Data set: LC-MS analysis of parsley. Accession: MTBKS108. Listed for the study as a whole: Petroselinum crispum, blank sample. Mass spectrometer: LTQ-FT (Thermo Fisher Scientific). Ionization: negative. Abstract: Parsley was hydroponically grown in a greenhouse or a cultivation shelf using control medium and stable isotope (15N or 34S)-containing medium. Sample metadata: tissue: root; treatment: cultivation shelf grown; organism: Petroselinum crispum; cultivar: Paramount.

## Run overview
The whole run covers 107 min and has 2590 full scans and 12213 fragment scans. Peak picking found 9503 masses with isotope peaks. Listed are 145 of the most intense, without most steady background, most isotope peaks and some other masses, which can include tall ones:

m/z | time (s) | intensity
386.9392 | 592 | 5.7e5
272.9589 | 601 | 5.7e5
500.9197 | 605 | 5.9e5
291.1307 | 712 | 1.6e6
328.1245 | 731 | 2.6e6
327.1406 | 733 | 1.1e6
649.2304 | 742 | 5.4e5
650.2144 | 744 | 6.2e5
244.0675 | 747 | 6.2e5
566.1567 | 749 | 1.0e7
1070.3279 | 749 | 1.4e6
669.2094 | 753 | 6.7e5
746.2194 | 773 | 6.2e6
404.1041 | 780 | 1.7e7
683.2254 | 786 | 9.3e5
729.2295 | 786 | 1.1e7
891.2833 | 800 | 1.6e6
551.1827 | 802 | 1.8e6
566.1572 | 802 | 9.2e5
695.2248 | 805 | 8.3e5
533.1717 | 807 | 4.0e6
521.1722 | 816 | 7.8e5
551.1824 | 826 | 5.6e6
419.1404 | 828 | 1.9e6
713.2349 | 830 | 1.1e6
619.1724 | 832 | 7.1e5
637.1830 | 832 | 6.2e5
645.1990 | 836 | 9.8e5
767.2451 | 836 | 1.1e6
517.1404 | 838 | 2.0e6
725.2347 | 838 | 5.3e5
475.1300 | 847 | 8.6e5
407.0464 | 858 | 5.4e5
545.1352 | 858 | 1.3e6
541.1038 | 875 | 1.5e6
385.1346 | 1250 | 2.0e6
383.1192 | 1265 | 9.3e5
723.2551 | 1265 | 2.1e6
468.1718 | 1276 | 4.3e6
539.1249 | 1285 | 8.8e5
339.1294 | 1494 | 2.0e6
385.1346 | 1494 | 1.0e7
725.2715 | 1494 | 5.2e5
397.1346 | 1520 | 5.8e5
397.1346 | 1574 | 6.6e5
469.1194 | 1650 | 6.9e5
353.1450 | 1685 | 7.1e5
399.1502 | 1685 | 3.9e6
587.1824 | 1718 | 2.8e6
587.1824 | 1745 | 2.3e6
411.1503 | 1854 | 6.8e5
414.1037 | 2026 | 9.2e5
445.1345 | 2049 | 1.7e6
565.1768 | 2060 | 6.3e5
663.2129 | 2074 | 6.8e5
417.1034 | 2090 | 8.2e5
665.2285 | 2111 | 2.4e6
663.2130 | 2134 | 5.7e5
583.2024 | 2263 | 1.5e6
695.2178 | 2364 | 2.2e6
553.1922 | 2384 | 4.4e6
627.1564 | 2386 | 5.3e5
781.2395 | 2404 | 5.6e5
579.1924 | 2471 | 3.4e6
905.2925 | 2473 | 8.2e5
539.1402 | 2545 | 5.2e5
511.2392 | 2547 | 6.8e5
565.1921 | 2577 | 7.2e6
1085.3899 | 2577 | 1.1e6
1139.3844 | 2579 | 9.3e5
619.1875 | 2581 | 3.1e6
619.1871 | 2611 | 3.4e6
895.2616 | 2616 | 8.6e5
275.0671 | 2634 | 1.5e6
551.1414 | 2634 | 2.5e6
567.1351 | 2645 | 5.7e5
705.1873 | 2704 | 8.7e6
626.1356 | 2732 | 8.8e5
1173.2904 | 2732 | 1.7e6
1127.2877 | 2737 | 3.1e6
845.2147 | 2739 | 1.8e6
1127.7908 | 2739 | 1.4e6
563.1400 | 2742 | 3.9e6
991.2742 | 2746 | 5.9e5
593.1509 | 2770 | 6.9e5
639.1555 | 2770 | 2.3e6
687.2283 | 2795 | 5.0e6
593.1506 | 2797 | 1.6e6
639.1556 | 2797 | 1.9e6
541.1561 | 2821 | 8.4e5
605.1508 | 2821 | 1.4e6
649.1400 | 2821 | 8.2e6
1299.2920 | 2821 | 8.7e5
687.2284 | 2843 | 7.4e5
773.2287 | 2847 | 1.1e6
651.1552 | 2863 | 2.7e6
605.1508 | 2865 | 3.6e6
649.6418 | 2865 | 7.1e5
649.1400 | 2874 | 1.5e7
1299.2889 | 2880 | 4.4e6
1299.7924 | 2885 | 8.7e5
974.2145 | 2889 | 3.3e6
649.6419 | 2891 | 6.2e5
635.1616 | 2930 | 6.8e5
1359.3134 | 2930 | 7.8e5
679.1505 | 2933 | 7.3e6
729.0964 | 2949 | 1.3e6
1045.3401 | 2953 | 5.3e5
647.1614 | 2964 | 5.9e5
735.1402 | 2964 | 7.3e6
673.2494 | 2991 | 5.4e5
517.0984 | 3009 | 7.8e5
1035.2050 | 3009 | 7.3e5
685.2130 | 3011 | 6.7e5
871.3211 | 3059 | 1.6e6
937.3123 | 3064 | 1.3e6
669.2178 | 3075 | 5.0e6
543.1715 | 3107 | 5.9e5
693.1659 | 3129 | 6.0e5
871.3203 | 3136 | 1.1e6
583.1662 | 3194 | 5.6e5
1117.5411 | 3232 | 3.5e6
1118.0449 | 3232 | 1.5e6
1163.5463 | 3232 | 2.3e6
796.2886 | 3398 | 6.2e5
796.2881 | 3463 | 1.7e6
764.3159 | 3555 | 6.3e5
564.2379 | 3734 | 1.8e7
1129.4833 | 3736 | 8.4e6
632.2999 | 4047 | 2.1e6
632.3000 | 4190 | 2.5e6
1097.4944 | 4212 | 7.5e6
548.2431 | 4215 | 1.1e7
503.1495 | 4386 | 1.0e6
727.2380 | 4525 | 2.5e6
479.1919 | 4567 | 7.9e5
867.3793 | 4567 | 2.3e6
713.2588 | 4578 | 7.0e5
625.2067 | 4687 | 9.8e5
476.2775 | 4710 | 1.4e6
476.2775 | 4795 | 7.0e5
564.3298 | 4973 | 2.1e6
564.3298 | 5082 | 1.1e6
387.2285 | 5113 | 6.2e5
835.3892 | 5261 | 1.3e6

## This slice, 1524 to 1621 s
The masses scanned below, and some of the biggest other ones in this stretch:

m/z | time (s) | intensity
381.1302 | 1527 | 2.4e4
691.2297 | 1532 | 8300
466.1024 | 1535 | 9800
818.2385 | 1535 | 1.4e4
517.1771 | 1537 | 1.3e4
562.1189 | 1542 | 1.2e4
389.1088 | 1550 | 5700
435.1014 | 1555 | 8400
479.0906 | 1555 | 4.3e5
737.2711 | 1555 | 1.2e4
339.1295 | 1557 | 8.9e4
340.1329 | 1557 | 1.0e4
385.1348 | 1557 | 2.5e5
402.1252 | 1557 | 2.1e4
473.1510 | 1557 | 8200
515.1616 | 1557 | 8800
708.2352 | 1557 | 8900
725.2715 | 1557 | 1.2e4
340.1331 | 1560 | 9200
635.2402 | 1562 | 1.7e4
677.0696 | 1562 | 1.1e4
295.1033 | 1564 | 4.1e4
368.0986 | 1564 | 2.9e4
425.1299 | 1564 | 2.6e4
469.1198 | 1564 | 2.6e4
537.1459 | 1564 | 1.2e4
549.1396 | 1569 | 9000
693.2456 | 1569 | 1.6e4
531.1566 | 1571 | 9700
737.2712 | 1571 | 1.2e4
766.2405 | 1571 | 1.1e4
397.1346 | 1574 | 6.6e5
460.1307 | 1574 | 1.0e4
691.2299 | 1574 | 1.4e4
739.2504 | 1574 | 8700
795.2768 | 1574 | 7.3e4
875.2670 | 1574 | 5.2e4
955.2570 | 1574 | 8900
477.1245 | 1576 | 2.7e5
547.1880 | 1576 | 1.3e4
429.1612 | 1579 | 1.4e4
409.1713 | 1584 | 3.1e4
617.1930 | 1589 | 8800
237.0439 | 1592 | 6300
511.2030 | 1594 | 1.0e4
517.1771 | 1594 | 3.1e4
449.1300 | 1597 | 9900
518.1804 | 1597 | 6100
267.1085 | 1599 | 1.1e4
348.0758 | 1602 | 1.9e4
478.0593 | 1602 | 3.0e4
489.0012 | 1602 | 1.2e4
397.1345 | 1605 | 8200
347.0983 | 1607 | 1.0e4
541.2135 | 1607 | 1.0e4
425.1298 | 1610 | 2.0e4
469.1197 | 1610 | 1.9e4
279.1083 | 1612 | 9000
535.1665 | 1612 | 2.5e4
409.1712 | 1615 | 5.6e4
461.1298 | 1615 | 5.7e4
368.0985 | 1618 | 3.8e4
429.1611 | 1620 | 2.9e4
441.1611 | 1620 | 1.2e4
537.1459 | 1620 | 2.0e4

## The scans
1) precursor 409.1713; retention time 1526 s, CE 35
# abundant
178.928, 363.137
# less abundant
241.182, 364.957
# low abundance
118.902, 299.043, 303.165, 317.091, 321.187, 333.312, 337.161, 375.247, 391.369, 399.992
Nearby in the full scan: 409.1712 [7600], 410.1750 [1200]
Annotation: Best ion formula, uncertain: C17H29O11-. A better scan would help confirm this. Much of the strong signal is not assigned to this ion.

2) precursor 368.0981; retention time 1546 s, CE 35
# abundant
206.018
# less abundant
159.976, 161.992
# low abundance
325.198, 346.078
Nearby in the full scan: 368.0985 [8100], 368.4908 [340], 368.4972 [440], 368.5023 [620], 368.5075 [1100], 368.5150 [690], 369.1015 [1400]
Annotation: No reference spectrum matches. Ranked ion formulas (unconfirmed): C16H23BrN3O2-, score 0.17.

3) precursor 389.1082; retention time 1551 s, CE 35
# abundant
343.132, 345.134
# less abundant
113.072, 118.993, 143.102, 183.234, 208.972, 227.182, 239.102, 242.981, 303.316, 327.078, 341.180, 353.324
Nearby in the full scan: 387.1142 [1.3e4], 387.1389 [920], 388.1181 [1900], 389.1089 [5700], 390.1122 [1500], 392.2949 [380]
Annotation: Best ion formula, uncertain: C16H21O11-. A better scan would help confirm this. Much of the strong signal is not assigned to this ion.

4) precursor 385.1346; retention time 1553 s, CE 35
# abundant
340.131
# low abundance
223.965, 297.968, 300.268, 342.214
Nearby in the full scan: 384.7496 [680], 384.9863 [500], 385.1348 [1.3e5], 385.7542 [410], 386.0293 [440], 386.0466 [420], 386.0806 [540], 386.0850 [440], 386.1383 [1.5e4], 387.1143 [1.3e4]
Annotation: Best ion formula, uncertain: C14H25O12-. This ion alone may not settle the call. Much of the strong signal is not assigned to this ion.

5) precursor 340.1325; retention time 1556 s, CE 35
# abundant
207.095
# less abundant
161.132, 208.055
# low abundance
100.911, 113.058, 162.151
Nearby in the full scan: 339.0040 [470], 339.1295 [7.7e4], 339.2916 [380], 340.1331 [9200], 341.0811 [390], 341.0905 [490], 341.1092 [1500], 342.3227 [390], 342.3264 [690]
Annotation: Best ion formula, uncertain: C13H23O10-. The selected precursor is its M+1 isotope peak.

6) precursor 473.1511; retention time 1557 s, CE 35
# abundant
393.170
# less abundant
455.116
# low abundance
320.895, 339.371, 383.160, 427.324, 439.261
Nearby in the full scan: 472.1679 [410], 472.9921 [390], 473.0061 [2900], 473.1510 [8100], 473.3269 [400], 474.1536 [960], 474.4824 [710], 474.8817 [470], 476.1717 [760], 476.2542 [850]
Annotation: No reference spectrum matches. Ranked ion formulas (unconfirmed): C25H24F3N2O2S-, score 0.50.

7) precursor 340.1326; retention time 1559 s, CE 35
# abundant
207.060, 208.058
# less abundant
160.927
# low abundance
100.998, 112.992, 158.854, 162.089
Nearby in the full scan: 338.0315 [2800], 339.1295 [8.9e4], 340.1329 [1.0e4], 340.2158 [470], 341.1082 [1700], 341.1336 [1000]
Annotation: Best ion formula, uncertain: C13H23O10-. The selected precursor is its M+1 isotope peak.

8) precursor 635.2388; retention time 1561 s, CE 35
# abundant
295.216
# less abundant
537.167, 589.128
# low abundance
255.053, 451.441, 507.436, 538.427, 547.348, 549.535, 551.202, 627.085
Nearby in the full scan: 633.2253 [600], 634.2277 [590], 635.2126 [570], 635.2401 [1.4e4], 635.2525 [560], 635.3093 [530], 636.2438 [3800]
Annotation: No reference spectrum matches. Ranked ion formulas (unconfirmed): C37H35N2O8-, score 0.10.

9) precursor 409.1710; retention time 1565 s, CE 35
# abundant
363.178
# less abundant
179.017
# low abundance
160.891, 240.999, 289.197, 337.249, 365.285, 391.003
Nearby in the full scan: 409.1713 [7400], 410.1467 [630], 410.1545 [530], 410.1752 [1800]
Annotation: The ion is C17H29O11-. A better scan would help confirm this. Much of the strong signal is not assigned to this ion.

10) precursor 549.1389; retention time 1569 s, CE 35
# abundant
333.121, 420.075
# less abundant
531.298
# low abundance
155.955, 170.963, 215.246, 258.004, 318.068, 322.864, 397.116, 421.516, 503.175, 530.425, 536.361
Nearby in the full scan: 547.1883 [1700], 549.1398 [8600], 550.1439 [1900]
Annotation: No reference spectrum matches. Ranked ion formulas (unconfirmed): C21H29N2O13S-, score 0.45; C16H31N4O13P2-, score 0.14.

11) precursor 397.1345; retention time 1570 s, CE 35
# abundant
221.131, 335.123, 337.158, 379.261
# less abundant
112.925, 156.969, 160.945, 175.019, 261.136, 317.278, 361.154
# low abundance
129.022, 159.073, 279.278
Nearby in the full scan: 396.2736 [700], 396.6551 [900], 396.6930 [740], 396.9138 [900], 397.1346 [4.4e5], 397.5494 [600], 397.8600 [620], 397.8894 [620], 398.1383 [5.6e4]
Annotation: The ion is C15H25O12-. A better scan would help confirm this. Much of the strong signal is not assigned to this ion.

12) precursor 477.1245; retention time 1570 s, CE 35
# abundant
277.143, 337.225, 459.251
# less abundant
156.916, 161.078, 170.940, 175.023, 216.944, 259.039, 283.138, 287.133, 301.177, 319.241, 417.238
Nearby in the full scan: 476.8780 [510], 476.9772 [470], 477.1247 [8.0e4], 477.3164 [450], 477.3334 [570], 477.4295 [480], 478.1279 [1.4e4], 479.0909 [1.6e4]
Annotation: Best ion formula, uncertain: C19H25O14-. A better scan would help confirm this. Much of the strong signal is not assigned to this ion.

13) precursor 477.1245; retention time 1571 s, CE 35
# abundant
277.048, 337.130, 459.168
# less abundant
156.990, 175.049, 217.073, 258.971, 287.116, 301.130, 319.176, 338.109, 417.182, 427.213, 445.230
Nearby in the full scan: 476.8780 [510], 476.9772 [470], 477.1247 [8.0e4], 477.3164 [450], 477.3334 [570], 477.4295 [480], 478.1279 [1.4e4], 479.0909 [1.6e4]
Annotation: Best ion formula, uncertain: C19H25O14-. A better scan would help confirm this.

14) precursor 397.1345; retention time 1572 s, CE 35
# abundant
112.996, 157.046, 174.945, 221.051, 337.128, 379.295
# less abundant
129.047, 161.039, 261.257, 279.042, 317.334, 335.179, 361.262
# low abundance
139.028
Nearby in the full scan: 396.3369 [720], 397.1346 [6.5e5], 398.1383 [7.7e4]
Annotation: The ion is C15H25O12-. A better scan would help confirm this. Much of the strong signal is not assigned to this ion.

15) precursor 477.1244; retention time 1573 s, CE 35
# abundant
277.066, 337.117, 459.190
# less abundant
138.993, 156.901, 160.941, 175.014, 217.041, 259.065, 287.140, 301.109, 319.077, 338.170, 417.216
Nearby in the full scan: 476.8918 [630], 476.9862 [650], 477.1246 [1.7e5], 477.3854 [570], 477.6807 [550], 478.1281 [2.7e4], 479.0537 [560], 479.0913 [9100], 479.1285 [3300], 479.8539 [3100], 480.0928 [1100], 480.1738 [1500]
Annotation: Best ion formula, uncertain: C19H25O14-. A better scan would help confirm this. Much of the strong signal is not assigned to this ion.

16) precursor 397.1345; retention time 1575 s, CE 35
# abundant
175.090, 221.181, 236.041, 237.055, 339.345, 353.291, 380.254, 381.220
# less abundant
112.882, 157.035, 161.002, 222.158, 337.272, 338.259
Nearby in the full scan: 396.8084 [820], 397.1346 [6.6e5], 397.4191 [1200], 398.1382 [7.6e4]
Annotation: Best ion formula, uncertain: C15H25O12-. A better scan would help confirm this. Much of the strong signal is not assigned to this ion.

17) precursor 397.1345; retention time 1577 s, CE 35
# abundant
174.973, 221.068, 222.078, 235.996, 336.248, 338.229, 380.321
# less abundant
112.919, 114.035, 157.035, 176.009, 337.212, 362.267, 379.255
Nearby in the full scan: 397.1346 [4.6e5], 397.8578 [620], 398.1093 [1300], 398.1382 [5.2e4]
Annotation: Best ion formula, uncertain: C15H25O12-. Much of the strong signal is not assigned to this ion.

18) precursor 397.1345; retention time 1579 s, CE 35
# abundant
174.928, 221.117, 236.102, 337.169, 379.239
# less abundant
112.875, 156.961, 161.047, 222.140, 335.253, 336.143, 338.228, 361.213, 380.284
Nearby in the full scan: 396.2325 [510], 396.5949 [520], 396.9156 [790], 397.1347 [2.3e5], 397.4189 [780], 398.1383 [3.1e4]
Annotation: Best ion formula, uncertain: C15H25O12-. A better scan would help confirm this. Much of the strong signal is not assigned to this ion.

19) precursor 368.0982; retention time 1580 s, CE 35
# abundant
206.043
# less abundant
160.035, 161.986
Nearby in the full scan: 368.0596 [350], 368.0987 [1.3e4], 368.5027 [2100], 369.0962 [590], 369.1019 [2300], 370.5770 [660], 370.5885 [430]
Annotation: Best ion formula, uncertain: C16H18NO9-.

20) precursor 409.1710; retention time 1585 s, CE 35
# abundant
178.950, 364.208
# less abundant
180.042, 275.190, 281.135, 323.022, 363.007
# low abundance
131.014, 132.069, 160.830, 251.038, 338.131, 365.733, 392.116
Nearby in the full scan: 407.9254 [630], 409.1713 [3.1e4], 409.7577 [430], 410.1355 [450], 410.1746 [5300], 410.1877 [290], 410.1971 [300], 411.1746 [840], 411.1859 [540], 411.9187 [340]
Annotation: The ion is C17H29O11-. A better scan would help confirm this. Much of the strong signal is not assigned to this ion.

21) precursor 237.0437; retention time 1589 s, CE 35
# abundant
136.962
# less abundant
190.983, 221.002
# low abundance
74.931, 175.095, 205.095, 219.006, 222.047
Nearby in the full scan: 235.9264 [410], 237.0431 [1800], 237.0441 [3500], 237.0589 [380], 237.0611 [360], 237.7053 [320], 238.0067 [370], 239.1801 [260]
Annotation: Reads as inorganic or metal-containing ion.

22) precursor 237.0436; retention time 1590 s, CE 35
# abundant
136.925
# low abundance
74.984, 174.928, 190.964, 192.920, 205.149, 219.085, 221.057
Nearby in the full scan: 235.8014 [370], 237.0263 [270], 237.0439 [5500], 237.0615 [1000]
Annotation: Reads as inorganic or metal-containing ion.

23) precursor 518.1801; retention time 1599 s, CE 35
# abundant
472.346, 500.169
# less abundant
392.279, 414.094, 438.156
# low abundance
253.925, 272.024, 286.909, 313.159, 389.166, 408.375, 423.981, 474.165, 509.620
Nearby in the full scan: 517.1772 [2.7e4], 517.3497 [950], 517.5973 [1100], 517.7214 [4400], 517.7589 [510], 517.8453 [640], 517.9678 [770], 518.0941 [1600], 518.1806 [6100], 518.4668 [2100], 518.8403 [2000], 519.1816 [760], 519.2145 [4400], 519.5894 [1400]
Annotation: Best ion formula, uncertain: C19H33O16-. The selected precursor is its M+1 isotope peak. The spectrum may be mixed.

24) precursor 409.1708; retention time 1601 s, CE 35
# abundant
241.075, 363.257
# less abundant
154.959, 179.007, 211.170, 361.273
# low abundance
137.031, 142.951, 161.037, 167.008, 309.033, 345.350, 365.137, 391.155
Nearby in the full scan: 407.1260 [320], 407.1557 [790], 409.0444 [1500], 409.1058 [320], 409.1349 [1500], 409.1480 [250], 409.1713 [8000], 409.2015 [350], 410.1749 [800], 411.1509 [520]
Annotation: Best ion formula, uncertain: C17H29O11-. A better scan would help confirm this. Much of the strong signal is not assigned to this ion.

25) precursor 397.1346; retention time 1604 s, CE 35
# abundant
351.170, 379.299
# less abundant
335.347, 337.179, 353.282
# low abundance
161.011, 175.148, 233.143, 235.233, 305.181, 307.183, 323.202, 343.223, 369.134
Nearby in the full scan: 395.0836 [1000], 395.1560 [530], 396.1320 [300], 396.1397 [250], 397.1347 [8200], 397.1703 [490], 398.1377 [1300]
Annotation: Best ion formula, uncertain: C15H25O12-. A better scan would help confirm this. Much of the strong signal is not assigned to this ion.

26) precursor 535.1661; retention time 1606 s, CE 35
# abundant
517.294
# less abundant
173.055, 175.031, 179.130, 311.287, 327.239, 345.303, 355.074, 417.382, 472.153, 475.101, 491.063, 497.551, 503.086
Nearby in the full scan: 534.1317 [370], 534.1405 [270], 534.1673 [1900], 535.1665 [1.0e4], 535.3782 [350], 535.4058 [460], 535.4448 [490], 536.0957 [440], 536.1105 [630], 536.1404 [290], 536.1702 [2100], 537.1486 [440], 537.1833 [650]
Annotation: Best ion formula, uncertain: C22H31O15-. This ion alone may not settle the call. Much of the strong signal is not assigned to this ion.

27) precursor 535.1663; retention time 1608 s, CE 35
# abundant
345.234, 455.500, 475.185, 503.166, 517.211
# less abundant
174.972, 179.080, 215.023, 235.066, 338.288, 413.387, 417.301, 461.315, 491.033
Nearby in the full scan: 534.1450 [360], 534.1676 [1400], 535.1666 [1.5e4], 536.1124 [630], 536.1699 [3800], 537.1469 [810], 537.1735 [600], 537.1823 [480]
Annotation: Best ion formula, uncertain: C22H31O15-. This ion alone may not settle the call. Much of the strong signal is not assigned to this ion.

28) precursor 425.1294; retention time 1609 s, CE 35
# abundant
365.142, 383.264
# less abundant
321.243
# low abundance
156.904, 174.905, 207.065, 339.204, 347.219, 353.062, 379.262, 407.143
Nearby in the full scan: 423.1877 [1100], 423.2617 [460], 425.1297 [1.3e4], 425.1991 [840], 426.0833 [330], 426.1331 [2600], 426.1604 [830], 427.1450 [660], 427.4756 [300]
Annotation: Best ion formula, uncertain: C14H24F3O11-. This ion alone may not settle the call. Much of the strong signal is not assigned to this ion.

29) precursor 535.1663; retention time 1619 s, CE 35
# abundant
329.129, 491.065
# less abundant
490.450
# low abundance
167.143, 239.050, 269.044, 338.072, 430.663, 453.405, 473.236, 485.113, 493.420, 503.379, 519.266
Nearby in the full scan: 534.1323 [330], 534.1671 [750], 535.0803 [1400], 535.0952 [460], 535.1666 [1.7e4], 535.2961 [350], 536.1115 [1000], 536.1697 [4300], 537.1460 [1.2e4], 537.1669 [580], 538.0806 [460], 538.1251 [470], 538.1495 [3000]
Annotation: Best ion formula, uncertain: C22H31O15-. This ion alone may not settle the call.

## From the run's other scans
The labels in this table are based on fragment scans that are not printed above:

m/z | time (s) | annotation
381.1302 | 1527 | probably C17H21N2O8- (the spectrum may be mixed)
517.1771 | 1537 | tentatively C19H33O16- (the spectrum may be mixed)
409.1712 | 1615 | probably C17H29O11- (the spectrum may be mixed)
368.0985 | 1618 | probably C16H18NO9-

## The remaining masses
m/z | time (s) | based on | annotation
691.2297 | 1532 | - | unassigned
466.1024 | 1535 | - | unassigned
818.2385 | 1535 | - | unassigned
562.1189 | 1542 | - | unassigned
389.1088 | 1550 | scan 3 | tentatively C16H21O11- (the spectrum may be mixed)
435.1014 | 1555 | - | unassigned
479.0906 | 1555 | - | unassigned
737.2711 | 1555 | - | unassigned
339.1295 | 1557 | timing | probably [M-H]- of the molecule that gives 385.1348 (tentatively C13H24O10)
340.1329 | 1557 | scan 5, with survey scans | probably an isotope peak of 339.1295
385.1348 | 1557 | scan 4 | tentatively C14H25O12- (the spectrum may be mixed), which with 339.1295 and 402.1252 fits [M+HCOO]- of C13H24O10
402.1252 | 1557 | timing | probably [M+NO3]- of the molecule that gives 385.1348 (tentatively C13H24O10)
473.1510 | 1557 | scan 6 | unassigned
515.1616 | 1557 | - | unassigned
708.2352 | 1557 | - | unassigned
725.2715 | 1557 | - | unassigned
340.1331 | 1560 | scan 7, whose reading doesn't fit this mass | unassigned
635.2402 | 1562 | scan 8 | unassigned
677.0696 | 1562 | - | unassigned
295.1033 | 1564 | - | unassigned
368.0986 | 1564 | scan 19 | tentatively C16H18NO9-
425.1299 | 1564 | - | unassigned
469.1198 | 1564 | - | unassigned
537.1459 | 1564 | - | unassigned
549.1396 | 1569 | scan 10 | unassigned
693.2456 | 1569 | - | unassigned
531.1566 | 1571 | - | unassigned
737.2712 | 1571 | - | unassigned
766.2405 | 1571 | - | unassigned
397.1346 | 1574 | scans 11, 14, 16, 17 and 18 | probably C15H25O12- (the spectrum may be mixed), which with 460.1307 and 795.2768 fits [M-H]- of C15H26O12
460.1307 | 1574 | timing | probably [M+NO3]- of the molecule that gives 397.1346 (C15H26O12)
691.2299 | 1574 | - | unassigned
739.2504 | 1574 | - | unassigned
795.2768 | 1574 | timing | probably [2M-H]- of the molecule that gives 397.1346 (C15H26O12)
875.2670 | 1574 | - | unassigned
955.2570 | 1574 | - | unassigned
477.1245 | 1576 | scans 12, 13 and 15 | tentatively C19H25O14- (the spectrum may be mixed)
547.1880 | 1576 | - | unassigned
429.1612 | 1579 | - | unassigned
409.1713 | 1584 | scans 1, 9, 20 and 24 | tentatively C17H29O11- (the spectrum may be mixed)
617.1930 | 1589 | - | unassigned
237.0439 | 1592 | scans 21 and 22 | probably an inorganic or metal-containing ion
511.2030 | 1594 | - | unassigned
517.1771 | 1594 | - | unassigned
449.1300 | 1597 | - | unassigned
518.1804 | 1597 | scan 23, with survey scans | probably an isotope peak of 517.1771
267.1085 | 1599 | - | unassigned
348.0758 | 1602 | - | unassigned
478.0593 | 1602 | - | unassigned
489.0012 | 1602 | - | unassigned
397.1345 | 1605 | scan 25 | tentatively C15H25O12- (the spectrum may be mixed)
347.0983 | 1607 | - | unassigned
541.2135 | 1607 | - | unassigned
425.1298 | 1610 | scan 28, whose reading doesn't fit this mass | unassigned
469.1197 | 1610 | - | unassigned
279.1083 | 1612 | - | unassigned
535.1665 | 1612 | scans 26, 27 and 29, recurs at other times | tentatively C22H31O15- (the spectrum may be mixed) (perhaps background, or a peak's tail)
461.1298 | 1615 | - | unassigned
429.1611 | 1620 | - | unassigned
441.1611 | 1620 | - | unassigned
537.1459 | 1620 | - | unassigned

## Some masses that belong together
- At 1557 s, 3 masses probably come from one molecule, C13H24O10: 385.1348 [M+HCOO]-, 339.1295 [M-H]- and 402.1252 [M+NO3]-.
- At 1574 s, 3 masses probably come from one molecule, C15H26O12: 397.1346 [M-H]-, 460.1307 [M+NO3]- and 795.2768 [2M-H]-.